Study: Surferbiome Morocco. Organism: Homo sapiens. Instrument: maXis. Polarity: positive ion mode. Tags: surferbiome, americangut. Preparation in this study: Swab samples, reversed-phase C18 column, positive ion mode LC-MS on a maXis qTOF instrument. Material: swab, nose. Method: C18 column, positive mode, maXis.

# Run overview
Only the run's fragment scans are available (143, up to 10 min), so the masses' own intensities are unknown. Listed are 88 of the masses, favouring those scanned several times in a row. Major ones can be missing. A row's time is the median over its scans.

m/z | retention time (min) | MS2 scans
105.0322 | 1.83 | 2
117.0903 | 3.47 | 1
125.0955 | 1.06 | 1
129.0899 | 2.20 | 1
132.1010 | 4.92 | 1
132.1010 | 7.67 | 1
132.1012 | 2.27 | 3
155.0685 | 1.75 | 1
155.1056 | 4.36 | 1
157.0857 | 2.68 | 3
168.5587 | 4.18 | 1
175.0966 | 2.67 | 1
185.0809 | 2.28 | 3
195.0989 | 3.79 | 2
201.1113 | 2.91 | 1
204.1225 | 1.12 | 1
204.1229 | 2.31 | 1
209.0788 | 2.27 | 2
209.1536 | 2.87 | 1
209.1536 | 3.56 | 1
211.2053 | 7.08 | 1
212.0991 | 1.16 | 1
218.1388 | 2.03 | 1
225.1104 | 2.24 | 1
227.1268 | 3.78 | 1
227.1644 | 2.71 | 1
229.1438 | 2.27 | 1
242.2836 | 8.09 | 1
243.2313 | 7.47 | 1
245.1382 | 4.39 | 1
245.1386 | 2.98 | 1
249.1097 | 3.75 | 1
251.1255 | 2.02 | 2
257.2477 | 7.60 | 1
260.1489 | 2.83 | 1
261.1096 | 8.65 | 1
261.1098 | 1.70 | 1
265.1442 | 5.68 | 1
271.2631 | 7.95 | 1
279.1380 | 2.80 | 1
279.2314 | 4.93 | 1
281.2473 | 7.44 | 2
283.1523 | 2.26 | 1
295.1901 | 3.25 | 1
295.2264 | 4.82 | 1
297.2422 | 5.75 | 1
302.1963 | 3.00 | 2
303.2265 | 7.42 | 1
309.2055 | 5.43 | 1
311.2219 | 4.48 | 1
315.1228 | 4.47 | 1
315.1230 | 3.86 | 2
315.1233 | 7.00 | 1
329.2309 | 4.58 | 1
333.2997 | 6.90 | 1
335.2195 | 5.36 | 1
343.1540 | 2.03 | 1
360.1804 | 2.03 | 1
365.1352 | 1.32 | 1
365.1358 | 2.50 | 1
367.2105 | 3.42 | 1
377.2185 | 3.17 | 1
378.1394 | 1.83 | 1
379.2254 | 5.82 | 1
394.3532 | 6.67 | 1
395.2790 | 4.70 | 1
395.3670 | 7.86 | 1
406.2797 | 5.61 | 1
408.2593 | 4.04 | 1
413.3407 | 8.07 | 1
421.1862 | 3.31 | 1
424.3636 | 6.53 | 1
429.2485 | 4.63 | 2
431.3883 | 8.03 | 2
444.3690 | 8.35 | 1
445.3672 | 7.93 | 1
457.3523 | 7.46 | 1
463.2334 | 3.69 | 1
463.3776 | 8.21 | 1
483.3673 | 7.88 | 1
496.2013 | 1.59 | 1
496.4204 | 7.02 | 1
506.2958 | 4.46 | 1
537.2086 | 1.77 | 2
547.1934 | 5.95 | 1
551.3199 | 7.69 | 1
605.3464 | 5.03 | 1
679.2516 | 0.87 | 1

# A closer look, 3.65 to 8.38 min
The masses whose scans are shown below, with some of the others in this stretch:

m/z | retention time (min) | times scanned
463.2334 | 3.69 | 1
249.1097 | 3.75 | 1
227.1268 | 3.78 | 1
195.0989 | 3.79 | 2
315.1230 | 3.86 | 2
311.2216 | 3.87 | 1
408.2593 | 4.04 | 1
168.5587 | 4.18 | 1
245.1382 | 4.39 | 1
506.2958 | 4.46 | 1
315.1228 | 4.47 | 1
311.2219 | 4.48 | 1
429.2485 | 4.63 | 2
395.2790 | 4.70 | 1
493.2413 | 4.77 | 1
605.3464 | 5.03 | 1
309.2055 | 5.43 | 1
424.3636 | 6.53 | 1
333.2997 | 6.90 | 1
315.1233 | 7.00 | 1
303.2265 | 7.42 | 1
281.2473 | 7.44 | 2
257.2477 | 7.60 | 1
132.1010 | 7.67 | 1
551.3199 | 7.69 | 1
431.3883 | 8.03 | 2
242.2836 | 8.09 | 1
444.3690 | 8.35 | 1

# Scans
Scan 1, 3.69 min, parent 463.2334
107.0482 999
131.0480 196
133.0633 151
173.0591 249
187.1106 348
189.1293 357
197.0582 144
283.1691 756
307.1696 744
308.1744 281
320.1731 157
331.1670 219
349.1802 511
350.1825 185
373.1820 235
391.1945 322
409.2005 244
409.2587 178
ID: Losses from the precursor: 3 H2O to 409.2005, C6H12O6 to 283.1691. No confident formula. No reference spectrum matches.

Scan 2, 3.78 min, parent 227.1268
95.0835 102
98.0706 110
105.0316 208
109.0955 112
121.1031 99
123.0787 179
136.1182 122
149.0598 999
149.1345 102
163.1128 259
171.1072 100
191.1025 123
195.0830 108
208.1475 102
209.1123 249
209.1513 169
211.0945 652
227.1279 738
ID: Tentative composition C12H19O4+. The call may need more than this one scan.

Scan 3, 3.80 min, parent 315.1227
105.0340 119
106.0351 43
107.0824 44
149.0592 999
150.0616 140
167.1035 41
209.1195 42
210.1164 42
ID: Tentative composition C16H20NaO5+.
Peaks: 105.0340 = C7H5O+; 149.0592 = C7H10NaO2+; 209.1195 = C12H17O3+

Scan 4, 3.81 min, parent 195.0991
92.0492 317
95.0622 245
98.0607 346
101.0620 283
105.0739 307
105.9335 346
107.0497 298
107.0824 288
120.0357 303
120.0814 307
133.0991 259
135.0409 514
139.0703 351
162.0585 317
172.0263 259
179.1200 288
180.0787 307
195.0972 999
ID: No confident formula. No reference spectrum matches.

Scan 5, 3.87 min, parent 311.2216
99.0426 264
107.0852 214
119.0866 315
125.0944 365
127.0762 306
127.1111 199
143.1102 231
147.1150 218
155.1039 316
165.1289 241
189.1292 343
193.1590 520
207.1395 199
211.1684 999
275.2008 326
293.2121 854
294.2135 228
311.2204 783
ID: Losses from the precursor: H2O to 293.2121, 2 H2O to 275.2008. Formula candidates: C16H32NaO4+, score 0.11. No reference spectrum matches.

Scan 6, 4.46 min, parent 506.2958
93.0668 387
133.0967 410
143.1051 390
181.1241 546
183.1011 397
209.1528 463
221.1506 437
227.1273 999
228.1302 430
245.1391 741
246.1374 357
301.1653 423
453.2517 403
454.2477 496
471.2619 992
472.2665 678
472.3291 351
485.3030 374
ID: Losses from the precursor: H2O + NH3 to 471.2619. Small ions: 133.0967 C5H13N2O2+. No confident formula. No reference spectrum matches.

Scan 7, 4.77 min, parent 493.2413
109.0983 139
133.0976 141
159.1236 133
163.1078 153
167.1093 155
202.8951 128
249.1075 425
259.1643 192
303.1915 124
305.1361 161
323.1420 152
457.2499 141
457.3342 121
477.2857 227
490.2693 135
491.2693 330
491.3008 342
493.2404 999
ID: Small ions: 163.1078 C6H15N2O3+. No confident formula. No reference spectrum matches.

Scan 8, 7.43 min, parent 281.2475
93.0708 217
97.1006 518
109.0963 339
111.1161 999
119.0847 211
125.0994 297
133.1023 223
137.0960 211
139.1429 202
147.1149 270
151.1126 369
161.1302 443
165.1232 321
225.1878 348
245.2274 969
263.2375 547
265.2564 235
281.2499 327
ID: Ion formula C18H33O2+; adduct and structure open.

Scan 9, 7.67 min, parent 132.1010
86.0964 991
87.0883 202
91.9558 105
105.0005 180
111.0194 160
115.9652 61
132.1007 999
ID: Losses from the precursor: CH2O2 to 86.0964. Small ions: 86.0964 C5H12N+. No confident formula. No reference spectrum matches.

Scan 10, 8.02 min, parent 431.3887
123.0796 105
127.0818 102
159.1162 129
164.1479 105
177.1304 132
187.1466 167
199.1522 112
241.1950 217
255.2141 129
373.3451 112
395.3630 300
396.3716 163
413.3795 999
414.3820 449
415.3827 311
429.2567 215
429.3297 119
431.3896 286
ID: Losses from the precursor: H2O to 413.3795. No confident formula. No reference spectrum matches.

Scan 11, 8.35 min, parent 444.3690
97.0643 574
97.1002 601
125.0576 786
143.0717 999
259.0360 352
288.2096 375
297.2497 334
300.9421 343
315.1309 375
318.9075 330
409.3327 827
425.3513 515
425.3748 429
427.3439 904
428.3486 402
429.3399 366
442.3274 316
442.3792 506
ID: Losses from the precursor: NH3 to 427.3439, H2O + NH3 to 409.3327. No confident formula. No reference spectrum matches.

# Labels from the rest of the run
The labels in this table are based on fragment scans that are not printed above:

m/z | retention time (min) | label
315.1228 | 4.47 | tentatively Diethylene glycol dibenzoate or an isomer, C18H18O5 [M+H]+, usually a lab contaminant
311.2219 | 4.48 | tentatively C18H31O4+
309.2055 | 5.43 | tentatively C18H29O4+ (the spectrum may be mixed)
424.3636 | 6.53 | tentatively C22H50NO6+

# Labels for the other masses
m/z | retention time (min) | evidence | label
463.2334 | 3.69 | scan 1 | no label
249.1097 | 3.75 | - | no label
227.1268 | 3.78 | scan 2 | tentatively C12H19O4+
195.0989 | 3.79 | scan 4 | no label
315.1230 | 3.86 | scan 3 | tentatively C16H20NaO5+
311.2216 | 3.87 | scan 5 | no label
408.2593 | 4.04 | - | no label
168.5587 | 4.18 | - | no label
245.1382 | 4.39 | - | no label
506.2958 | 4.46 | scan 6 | no label
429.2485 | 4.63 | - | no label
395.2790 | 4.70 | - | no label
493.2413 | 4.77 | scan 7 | no label
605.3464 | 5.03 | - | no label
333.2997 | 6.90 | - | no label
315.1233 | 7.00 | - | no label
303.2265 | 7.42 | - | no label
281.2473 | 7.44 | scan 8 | probably C18H33O2+
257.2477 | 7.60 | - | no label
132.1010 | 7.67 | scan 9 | no label
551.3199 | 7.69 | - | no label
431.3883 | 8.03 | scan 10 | no label
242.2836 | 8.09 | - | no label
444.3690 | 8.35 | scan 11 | no label